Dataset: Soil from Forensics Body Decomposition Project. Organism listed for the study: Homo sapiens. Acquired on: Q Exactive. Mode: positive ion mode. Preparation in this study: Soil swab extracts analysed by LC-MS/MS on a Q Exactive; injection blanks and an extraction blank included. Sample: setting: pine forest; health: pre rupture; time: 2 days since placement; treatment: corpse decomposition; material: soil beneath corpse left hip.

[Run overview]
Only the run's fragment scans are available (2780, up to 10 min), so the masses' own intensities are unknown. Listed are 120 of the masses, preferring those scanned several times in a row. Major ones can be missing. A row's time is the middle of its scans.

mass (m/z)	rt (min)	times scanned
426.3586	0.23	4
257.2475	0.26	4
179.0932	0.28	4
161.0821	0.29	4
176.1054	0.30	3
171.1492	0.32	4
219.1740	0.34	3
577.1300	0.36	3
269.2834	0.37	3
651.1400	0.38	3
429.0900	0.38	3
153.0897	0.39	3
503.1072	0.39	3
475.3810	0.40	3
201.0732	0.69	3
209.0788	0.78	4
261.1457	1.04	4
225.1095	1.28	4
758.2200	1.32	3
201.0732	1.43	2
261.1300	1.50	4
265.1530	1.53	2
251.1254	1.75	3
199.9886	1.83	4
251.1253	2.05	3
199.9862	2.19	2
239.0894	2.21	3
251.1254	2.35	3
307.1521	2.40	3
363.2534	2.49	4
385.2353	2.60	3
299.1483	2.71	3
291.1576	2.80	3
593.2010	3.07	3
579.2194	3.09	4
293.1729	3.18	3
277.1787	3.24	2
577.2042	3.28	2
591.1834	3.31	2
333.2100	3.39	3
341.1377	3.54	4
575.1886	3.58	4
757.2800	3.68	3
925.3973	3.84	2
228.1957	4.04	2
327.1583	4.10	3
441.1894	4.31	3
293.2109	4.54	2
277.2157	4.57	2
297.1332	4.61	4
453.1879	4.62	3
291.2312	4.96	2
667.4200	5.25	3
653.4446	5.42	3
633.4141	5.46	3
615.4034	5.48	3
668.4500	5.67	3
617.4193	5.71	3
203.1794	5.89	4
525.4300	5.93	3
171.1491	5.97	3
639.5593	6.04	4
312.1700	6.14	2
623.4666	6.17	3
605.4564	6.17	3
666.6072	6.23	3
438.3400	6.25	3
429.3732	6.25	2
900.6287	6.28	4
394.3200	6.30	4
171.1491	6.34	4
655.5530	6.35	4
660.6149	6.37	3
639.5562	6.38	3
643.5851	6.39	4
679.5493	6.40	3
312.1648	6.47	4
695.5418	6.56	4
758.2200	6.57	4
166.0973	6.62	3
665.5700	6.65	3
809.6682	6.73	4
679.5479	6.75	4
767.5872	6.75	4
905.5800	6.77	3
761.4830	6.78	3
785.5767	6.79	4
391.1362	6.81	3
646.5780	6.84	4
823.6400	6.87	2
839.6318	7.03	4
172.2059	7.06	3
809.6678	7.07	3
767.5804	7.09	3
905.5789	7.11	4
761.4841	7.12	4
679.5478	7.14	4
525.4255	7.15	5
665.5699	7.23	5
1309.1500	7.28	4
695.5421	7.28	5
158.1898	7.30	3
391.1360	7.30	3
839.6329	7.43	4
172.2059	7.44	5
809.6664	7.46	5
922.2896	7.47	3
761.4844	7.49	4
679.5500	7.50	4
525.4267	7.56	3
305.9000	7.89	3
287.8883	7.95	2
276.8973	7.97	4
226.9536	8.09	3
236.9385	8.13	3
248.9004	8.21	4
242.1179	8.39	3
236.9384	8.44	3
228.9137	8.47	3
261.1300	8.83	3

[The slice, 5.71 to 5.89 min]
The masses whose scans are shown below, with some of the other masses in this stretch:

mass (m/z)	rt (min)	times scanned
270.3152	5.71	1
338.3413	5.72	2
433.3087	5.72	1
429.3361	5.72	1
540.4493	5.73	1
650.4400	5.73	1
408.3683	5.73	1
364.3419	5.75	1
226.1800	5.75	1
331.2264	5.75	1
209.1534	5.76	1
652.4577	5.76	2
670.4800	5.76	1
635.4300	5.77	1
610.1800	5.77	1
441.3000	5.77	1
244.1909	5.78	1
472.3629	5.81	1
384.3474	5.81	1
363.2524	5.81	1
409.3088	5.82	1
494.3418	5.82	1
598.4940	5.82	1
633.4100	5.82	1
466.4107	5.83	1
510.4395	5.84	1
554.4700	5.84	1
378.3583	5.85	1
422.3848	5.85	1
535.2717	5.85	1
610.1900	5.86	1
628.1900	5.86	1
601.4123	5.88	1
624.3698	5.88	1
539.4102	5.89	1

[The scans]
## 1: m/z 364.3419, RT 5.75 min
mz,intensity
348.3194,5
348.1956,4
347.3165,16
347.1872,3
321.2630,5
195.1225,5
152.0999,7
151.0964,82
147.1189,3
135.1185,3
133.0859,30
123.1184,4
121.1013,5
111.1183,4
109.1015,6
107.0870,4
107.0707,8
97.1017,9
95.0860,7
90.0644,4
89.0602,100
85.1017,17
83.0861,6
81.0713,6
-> [M+NH4]+ of C20H42O4; a weak lead is 2-[2-(2-tetradecoxyethoxy)ethoxy]ethanol, CCCCCCCCCCCCCCOCCOCCOCCO or something close to it. Likely class: Organooxygen compounds.
Assigned peaks:
- 83.0861 C6H11+
- 85.1017 C6H13+
- 95.0860 C7H11+
- 97.1017 C7H13+
- 107.0707 C4H11O3+
- 109.1015 C8H13+
- 121.1013 C9H13+
- 151.0964 C6H15O4+
- 347.3165 C20H43O4+ (NH3 lost)

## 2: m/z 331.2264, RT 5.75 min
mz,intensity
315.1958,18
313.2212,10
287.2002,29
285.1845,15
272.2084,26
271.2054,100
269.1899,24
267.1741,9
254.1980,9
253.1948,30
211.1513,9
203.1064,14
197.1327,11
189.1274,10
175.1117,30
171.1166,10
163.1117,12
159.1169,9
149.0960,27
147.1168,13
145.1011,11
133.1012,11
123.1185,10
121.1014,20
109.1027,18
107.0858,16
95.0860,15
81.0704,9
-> Mass differences fit C2H6O to 285.1845, C2H4O2 to 271.2054. Formula candidates: C21H31O3+, score 0.76. Assuming C21H31O3+: fragment formulas: 315.1958 C20H27O3+, 287.2002 C19H27O2+, 285.1845 C19H25O2+, 271.2054 C19H27O+, 269.1899 C19H25O+, 267.1741 C19H23O+, 253.1948 C19H25+, 203.1064 C13H15O2+, 197.1327 C15H17+, 189.1274 C13H17O+, 175.1117 C12H15O+, 171.1166 C13H15+, 163.1117 C11H15O+, 159.1169 C12H15+, 149.0960 C10H13O+, 147.1168 C11H15+, 145.1011 C11H13+, 133.1012 C10H13+, 121.1014 C9H13+, 107.0858 C8H11+, 95.0860 C7H11+, 81.0704 C6H9+. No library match.

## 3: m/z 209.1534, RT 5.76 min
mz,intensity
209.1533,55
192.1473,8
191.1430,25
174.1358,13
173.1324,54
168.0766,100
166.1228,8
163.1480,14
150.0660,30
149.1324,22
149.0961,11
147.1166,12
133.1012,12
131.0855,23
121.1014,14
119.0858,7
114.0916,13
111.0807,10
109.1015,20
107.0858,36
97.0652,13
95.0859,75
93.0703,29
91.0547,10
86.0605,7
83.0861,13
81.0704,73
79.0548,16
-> The ion is C13H21O2+.
Assigned peaks:
- 79.0548 C6H7+ (C7H14O2 lost)
- 81.0704 C6H9+ (C7H12O2 lost)
- 83.0861 C6H11+ (C7H10O2 lost)
- 91.0547 C7H7+ (C6H14O2 lost)
- 93.0703 C7H9+ (C6H12O2 lost)
- 95.0859 C7H11+ (C6H10O2 lost)
- 97.0652 C6H9O+ (C7H12O lost)
- 107.0858 C8H11+ (C5H10O2 lost)
- 109.1015 C8H13+ (C5H8O2 lost)
- 111.0807 C7H11O+ (C6H10O lost)
- 119.0858 C9H11+ (C4H10O2 lost)
- 121.1014 C9H13+ (C4H8O2 lost)
- 131.0855 C10H11+
- 133.1012 C10H13+ (C3H8O2 lost)
- 147.1166 C11H15+ (C2H6O2 lost)
- 149.0961 C10H13O+ (C3H8O lost)
- 149.1324 C11H17+ (C2H4O2 lost)
- 163.1480 C12H19+ (CH2O2 lost)
- 173.1324 C13H17+ (2 H2O lost)
- 191.1430 C13H19O+ (H2O lost)
- 209.1533 precursor

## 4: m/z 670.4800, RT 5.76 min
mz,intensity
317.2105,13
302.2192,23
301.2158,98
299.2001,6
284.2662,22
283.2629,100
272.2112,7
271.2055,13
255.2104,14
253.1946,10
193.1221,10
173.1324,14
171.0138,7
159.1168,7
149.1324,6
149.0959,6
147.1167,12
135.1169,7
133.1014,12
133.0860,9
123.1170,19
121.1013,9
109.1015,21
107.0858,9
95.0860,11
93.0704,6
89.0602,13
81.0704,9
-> Tentative composition C37H69NO7P+. This ion alone may not settle the call.
Assigned peaks:
- 81.0704 C6H9+
- 93.0704 C7H9+
- 95.0860 C7H11+
- 107.0858 C8H11+
- 109.1015 C8H13+
- 121.1013 C9H13+
- 123.1170 C9H15+
- 133.1014 C10H13+
- 135.1169 C10H15+
- 147.1167 C11H15+
- 149.0959 C10H13O+
- 149.1324 C11H17+
- 159.1168 C12H15+
- 173.1324 C13H17+
- 193.1221 C12H17O2+
- 253.1946 C19H25+
- 255.2104 C19H27+
- 271.2055 C19H27O+
- 283.2629 C18H35O2+
- 299.2001 C20H27O2+
- 301.2158 C20H29O2+
- 317.2105 C20H29O3+

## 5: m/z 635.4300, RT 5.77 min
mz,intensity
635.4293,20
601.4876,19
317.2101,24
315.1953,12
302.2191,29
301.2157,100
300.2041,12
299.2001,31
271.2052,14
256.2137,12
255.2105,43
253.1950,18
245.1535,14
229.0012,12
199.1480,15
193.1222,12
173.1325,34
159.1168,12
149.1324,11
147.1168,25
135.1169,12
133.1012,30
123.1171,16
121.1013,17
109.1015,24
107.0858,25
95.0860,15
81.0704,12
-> Tentative composition C40H59O6+.
Assigned peaks:
- 81.0704 C6H9+
- 95.0860 C7H11+
- 107.0858 C8H11+
- 109.1015 C8H13+
- 121.1013 C9H13+
- 123.1171 C9H15+
- 133.1012 C10H13+
- 135.1169 C10H15+
- 147.1168 C11H15+
- 149.1324 C11H17+
- 159.1168 C12H15+
- 173.1325 C13H17+
- 193.1222 C12H17O2+
- 199.1480 C15H19+
- 245.1535 C16H21O2+
- 253.1950 C19H25+
- 255.2105 C19H27+
- 271.2052 C19H27O+
- 299.2001 C20H27O2+
- 301.2157 C20H29O2+
- 315.1953 C20H27O3+
- 317.2101 C20H29O3+
- 635.4293 precursor

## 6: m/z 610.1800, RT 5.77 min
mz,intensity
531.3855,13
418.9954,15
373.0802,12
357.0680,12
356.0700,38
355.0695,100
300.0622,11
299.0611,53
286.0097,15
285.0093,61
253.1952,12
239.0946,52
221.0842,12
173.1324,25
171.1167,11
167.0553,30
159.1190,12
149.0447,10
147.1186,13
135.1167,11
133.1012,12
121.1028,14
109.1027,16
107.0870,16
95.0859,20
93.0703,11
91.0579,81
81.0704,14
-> Reads as siloxane background ion.

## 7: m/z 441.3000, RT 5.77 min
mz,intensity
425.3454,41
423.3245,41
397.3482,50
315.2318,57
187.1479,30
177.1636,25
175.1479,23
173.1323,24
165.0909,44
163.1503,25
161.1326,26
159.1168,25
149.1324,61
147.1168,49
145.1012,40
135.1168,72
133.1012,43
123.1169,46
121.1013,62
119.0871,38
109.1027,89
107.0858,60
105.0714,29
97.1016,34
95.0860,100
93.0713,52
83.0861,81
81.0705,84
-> Tentative composition C28H41O4+. This ion alone may not settle the call.
Assigned peaks:
- 81.0705 C6H9+
- 83.0861 C6H11+
- 95.0860 C7H11+
- 97.1016 C7H13+
- 107.0858 C8H11+
- 121.1013 C9H13+
- 123.1169 C9H15+
- 133.1012 C10H13+
- 135.1168 C10H15+
- 145.1012 C11H13+
- 147.1168 C11H15+
- 149.1324 C11H17+
- 159.1168 C12H15+
- 161.1326 C12H17+
- 165.0909 C10H13O2+
- 173.1323 C13H17+
- 175.1479 C13H19+
- 177.1636 C13H21+
- 187.1479 C14H19+
- 315.2318 C21H31O2+ (C7H10O2 lost)

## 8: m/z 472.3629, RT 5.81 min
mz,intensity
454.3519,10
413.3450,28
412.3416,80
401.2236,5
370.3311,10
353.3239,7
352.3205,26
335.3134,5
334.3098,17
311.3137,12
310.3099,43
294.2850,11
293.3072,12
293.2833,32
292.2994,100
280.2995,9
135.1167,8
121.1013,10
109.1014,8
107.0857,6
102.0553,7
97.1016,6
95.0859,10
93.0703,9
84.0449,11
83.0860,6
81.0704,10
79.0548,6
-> Likely formula C26H49NO6 ([M+H]+, ion C26H50NO6+). Likely class: Carboxylic acids and derivatives.
Assigned peaks:
- 79.0548 C6H7+
- 81.0704 C6H9+
- 83.0860 C6H11+
- 84.0449 C4H6NO+
- 93.0703 C7H9+
- 95.0859 C7H11+
- 97.1016 C7H13+
- 102.0553 C4H8NO2+
- 107.0857 C8H11+
- 109.1014 C8H13+
- 121.1013 C9H13+
- 135.1167 C10H15+
- 280.2995 C19H38N+ (C7H12O6 lost)
- 292.2994 C20H38N+ (C6H12O6 lost)
- 293.2833 C20H37O+ (C6H13NO5 lost)
- 310.3099 C20H40NO+ (C6H10O5 lost)
- 334.3098 C22H40NO+ (C4H10O5 lost)
- 352.3205 C22H42NO2+ (C4H8O4 lost)
- 370.3311 C22H44NO3+ (C4H6O3 lost)
- 412.3416 C24H46NO4+ (C2H4O2 lost)
- 454.3519 C26H48NO5+ (H2O lost)

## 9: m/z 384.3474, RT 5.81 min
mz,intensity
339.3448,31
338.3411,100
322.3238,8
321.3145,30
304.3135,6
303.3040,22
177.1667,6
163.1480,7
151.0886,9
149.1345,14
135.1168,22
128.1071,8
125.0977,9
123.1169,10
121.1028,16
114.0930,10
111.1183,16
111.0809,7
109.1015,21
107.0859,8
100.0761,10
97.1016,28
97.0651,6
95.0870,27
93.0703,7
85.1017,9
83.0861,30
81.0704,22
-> Likely formula C23H45NO3 ([M+H]+, ion C23H46NO3+).
Assigned peaks:
- 81.0704 C6H9+
- 83.0861 C6H11+
- 85.1017 C6H13+
- 93.0703 C7H9+
- 97.0651 C6H9O+
- 97.1016 C7H13+
- 100.0761 C5H10NO+
- 107.0859 C8H11+
- 109.1015 C8H13+
- 111.0809 C7H11O+
- 123.1169 C9H15+
- 128.1071 C7H14NO+
- 135.1168 C10H15+
- 163.1480 C12H19+
- 303.3040 C22H39+
- 321.3145 C22H41O+ (CH5NO2 lost)
- 338.3411 C22H44NO+ (CH2O2 lost)

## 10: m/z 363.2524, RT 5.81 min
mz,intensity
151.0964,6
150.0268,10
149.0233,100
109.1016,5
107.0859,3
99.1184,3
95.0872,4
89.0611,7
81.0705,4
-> Tentative composition C22H35O4+. The call may need more than this one scan.
Assigned peaks:
- 81.0705 C6H9+
- 109.1016 C8H13+
- 149.0233 C8H5O3+
- 151.0964 C6H15O4+

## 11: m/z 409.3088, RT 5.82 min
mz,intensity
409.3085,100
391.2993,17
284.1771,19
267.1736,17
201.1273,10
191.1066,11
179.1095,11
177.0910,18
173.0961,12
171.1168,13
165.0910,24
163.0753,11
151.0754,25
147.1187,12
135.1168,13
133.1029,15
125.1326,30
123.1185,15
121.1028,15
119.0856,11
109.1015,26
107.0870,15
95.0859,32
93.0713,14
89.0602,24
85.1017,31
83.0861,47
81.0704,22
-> The ion is C28H41O2+. Likely class: Steroids and steroid derivatives.
Assigned peaks:
- 81.0704 C6H9+
- 83.0861 C6H11+
- 85.1017 C6H13+
- 95.0859 C7H11+
- 109.1015 C8H13+
- 119.0856 C9H11+
- 125.1326 C9H17+
- 135.1168 C10H15+
- 151.0754 C9H11O2+
- 163.0753 C10H11O2+
- 165.0910 C10H13O2+
- 171.1168 C13H15+
- 173.0961 C12H13O+
- 177.0910 C11H13O2+
- 191.1066 C12H15O2+
- 201.1273 C14H17O+
- 267.1736 C19H23O+ (C9H18O lost)
- 284.1771 C19H24O2+•
- 391.2993 C28H39O+ (H2O lost)
- 409.3085 precursor

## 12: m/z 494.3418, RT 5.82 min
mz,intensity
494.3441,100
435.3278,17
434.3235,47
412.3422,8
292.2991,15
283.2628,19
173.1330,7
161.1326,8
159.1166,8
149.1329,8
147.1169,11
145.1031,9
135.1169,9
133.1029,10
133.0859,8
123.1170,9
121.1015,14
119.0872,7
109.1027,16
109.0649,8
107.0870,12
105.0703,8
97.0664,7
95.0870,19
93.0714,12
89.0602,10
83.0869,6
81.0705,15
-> Mass differences fit C2H4O2 to 434.3235. Small ions: 173.1330 C13H17+, 161.1326 C12H17+, 159.1166 C12H15+, 149.1329 C11H17+, 147.1169 C11H15+, 135.1169 C10H15+, 123.1170 C9H15+, 121.1015 C9H13+, 109.0649 C7H9O+, 105.0703 C8H9+, 89.0602 C4H9O2+, 81.0705 C6H9+. Often a marker: 89.0602 (polyethylene glycol unit); isomers are possible. No confident formula. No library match.

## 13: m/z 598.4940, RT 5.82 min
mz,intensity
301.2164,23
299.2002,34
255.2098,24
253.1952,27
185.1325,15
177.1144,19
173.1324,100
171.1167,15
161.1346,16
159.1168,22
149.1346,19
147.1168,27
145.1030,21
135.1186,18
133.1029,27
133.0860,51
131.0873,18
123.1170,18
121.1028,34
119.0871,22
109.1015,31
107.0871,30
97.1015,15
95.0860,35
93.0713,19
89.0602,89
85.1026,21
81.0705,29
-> Small ions: 173.1324 C13H17+, 171.1167 C13H15+, 159.1168 C12H15+, 147.1168 C11H15+, 133.0860 C6H13O3+, 123.1170 C9H15+, 109.1015 C8H13+, 97.1015 C7H13+, 95.0860 C7H11+, 89.0602 C4H9O2+, 81.0705 C6H9+. Often a marker: 133.0860 (polyethylene glycol unit), 89.0602 (polyethylene glycol unit); isomers are possible. No confident formula. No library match.

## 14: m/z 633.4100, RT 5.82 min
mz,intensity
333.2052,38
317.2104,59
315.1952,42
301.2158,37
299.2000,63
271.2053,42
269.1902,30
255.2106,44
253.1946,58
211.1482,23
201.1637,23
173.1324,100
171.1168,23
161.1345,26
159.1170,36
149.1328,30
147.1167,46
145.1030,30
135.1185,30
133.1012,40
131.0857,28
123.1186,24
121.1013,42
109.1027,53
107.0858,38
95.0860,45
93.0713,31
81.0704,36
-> Tentative composition C40H57O6+.
Assigned peaks:
- 81.0704 C6H9+
- 95.0860 C7H11+
- 107.0858 C8H11+
- 121.1013 C9H13+
- 131.0857 C10H11+
- 133.1012 C10H13+
- 147.1167 C11H15+
- 149.1328 C11H17+
- 159.1170 C12H15+
- 171.1168 C13H15+
- 173.1324 C13H17+
- 201.1637 C15H21+
- 211.1482 C16H19+
- 253.1946 C19H25+
- 255.2106 C19H27+
- 269.1902 C19H25O+
- 271.2053 C19H27O+
- 299.2000 C20H27O2+
- 301.2158 C20H29O2+
- 315.1952 C20H27O3+
- 317.2104 C20H29O3+
- 333.2052 C20H29O4+

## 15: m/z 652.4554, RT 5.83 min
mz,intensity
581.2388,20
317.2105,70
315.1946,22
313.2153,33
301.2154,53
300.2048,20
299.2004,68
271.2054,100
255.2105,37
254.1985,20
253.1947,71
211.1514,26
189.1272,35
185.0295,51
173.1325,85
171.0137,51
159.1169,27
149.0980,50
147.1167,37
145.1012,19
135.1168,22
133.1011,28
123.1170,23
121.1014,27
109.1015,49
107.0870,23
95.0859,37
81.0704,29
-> Likely formula C40H58O6 ([M+NH4]+, ion C40H62NO6+).
Assigned peaks:
- 81.0704 C6H9+
- 95.0859 C7H11+
- 109.1015 C8H13+
- 121.1014 C9H13+
- 123.1170 C9H15+
- 133.1011 C10H13+
- 135.1168 C10H15+
- 145.1012 C11H13+
- 147.1167 C11H15+
- 159.1169 C12H15+
- 173.1325 C13H17+
- 189.1272 C13H17O+
- 253.1947 C19H25+
- 255.2105 C19H27+
- 271.2054 C19H27O+
- 299.2004 C20H27O2+
- 301.2154 C20H29O2+
- 313.2153 C21H29O2+
- 315.1946 C20H27O3+
- 317.2105 C20H29O3+

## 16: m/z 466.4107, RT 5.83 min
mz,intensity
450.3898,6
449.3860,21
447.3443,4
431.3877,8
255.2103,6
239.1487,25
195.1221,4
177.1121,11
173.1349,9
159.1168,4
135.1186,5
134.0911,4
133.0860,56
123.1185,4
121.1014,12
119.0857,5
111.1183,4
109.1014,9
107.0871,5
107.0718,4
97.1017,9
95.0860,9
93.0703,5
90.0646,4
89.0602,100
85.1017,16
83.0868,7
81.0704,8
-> [M+NH4]+ of C25H52O6; a weak lead is CCCCCCCCCCCCCCCOCCOCCOCCOCCOCCO or something close to it. Likely class: Organooxygen compounds.
Assigned peaks:
- 81.0704 C6H9+
- 85.1017 C6H13+
- 93.0703 C7H9+
- 95.0860 C7H11+
- 97.1017 C7H13+
- 109.1014 C8H13+
- 119.0857 C9H11+
- 121.1014 C9H13+
- 239.1487 C10H23O6+
- 255.2103 C19H27+
- 449.3860 C25H53O6+ (NH3 lost)

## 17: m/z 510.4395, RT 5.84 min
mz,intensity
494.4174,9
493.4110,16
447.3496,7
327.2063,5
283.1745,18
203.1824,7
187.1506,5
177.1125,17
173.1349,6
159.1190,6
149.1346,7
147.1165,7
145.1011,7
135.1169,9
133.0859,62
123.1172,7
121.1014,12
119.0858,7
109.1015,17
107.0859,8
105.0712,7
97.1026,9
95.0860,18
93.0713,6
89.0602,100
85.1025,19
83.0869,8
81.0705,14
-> Small ions: 147.1165 C11H15+, 145.1011 C11H13+, 135.1169 C10H15+, 123.1172 C9H15+, 121.1014 C9H13+, 119.0858 C9H11+, 109.1015 C8H13+, 107.0859 C8H11+, 95.0860 C7H11+, 89.0602 C4H9O2+, 81.0705 C6H9+. Often a marker: 89.0602 (polyethylene glycol unit); isomers are possible. No confident formula. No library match.

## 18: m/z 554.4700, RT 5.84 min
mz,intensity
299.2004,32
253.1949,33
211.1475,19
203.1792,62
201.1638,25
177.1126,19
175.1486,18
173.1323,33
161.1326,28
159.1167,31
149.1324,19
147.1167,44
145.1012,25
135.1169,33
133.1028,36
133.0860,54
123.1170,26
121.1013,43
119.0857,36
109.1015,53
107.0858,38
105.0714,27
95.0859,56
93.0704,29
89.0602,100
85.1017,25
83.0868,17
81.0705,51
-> Small ions: 173.1323 C13H17+, 161.1326 C12H17+, 159.1167 C12H15+, 149.1324 C11H17+, 147.1167 C11H15+, 145.1012 C11H13+, 135.1169 C10H15+, 133.0860 C6H13O3+, 123.1170 C9H15+, 121.1013 C9H13+, 119.0857 C9H11+, 109.1015 C8H13+, 107.0858 C8H11+, 95.0859 C7H11+, 93.0704 C7H9+, 89.0602 C4H9O2+, 85.1017 C6H13+, 81.0705 C6H9+. Often a marker: 133.0860 (polyethylene glycol unit), 89.0602 (polyethylene glycol unit); isomers are possible. No confident formula. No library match.

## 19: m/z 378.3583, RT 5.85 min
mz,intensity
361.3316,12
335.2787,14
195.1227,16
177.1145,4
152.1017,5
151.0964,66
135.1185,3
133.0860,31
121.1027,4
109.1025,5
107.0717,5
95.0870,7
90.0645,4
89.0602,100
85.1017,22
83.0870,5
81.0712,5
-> [M+NH4]+ of C21H44O4; a weak lead is 2-[2-(2-pentadecoxyethoxy)ethoxy]ethanol, CCCCCCCCCCCCCCCOCCOCCOCCO or something close to it. Likely class: Organooxygen compounds.
Assigned peaks:
- 85.1017 C6H13+
- 151.0964 C6H15O4+
- 361.3316 C21H45O4+ (NH3 lost)

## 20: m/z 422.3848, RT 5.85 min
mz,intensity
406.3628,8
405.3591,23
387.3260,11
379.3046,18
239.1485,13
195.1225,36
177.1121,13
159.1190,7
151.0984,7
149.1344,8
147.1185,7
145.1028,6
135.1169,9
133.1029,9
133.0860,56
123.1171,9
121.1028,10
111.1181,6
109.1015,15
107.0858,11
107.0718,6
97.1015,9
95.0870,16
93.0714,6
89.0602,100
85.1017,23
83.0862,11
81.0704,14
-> [M+NH4]+ of C23H48O5; a weak lead is 2-[2-[2-(2-pentadecoxyethoxy)ethoxy]ethoxy]ethanol, CCCCCCCCCCCCCCCOCCOCCOCCOCCO or something close to it.
Assigned peaks:
- 81.0704 C6H9+
- 83.0862 C6H11+
- 85.1017 C6H13+
- 97.1015 C7H13+
- 107.0858 C8H11+
- 109.1015 C8H13+
- 123.1171 C9H15+
- 135.1169 C10H15+
- 195.1225 C8H19O5+
- 405.3591 C23H49O5+ (NH3 lost)
Ranked candidates for C23H48O5 [M+NH4]+:
- 2-[2-[2-(2-pentadecoxyethoxy)ethoxy]ethoxy]ethanol, CCCCCCCCCCCCCCCOCCOCCOCCOCCO, p=0.37
- other, p=0.63

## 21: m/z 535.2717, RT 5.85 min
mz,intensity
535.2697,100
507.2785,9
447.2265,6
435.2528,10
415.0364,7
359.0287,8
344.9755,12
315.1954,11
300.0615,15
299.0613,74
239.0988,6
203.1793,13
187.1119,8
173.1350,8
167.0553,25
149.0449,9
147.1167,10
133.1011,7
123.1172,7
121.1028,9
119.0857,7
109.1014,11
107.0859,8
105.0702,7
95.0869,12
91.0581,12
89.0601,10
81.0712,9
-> Mass differences fit CO to 507.2785. Small ions: 147.1167 C11H15+, 133.1011 C10H13+, 123.1172 C9H15+, 119.0857 C9H11+, 109.1014 C8H13+, 107.0859 C8H11+, 105.0702 C8H9+, 89.0601 C4H9O2+. No confident formula. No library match.

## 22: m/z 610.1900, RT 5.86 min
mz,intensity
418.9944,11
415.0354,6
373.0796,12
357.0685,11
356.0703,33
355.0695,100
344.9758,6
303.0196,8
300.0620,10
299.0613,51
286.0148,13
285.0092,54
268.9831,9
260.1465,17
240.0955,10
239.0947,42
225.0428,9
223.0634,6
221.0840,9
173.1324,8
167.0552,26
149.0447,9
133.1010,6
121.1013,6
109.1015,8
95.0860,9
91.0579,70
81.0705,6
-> Reads as siloxane background ion.

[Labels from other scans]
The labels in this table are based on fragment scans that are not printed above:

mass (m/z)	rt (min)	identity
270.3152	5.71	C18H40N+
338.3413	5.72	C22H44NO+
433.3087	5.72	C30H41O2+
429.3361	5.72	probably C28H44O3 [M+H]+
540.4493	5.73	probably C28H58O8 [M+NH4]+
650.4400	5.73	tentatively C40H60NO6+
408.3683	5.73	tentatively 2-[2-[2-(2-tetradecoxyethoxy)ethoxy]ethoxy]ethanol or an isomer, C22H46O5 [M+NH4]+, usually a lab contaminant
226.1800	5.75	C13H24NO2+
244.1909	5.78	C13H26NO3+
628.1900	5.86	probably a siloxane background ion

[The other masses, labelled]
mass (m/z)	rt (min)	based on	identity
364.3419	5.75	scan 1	tentatively 2-[2-(2-tetradecoxyethoxy)ethoxy]ethanol or an isomer, C20H42O4 [M+NH4]+, usually a lab contaminant
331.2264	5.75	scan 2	no label
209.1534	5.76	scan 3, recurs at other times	C13H21O2+ (perhaps background, or a peak's tail)
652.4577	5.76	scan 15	probably C40H58O6 [M+NH4]+
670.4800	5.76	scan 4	tentatively C37H69NO7P+
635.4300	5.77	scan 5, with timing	probably [M+H]+ of the molecule that gives 652.4577 (C40H58O6)
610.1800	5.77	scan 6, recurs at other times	probably a siloxane background ion (perhaps background, or a peak's tail)
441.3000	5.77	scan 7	tentatively C28H41O4+
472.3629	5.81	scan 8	probably C26H49NO6 [M+H]+
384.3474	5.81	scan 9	probably C23H45NO3 [M+H]+
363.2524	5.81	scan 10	tentatively C22H35O4+
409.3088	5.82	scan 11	C28H41O2+
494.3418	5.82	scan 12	no label
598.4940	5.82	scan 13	no label
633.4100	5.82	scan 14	tentatively C40H57O6+
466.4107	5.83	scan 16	tentatively CCCCCCCCCCCCCCCOCCOCCOCCOCCOCCO or an isomer, C25H52O6 [M+NH4]+, usually a lab contaminant
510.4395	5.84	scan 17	no label
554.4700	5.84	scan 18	no label
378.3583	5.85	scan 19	tentatively 2-[2-(2-pentadecoxyethoxy)ethoxy]ethanol or an isomer, C21H44O4 [M+NH4]+, usually a lab contaminant
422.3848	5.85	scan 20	tentatively 2-[2-[2-(2-pentadecoxyethoxy)ethoxy]ethoxy]ethanol or an isomer, C23H48O5 [M+NH4]+, usually a lab contaminant
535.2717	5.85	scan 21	no label
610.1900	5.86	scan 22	probably a siloxane background ion
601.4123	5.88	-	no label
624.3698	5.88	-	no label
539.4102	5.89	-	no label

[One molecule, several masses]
- At 5.76 min, 2 masses probably come from one molecule, C40H58O6: 652.4577 [M+NH4]+ and 635.4300 [M+H]+.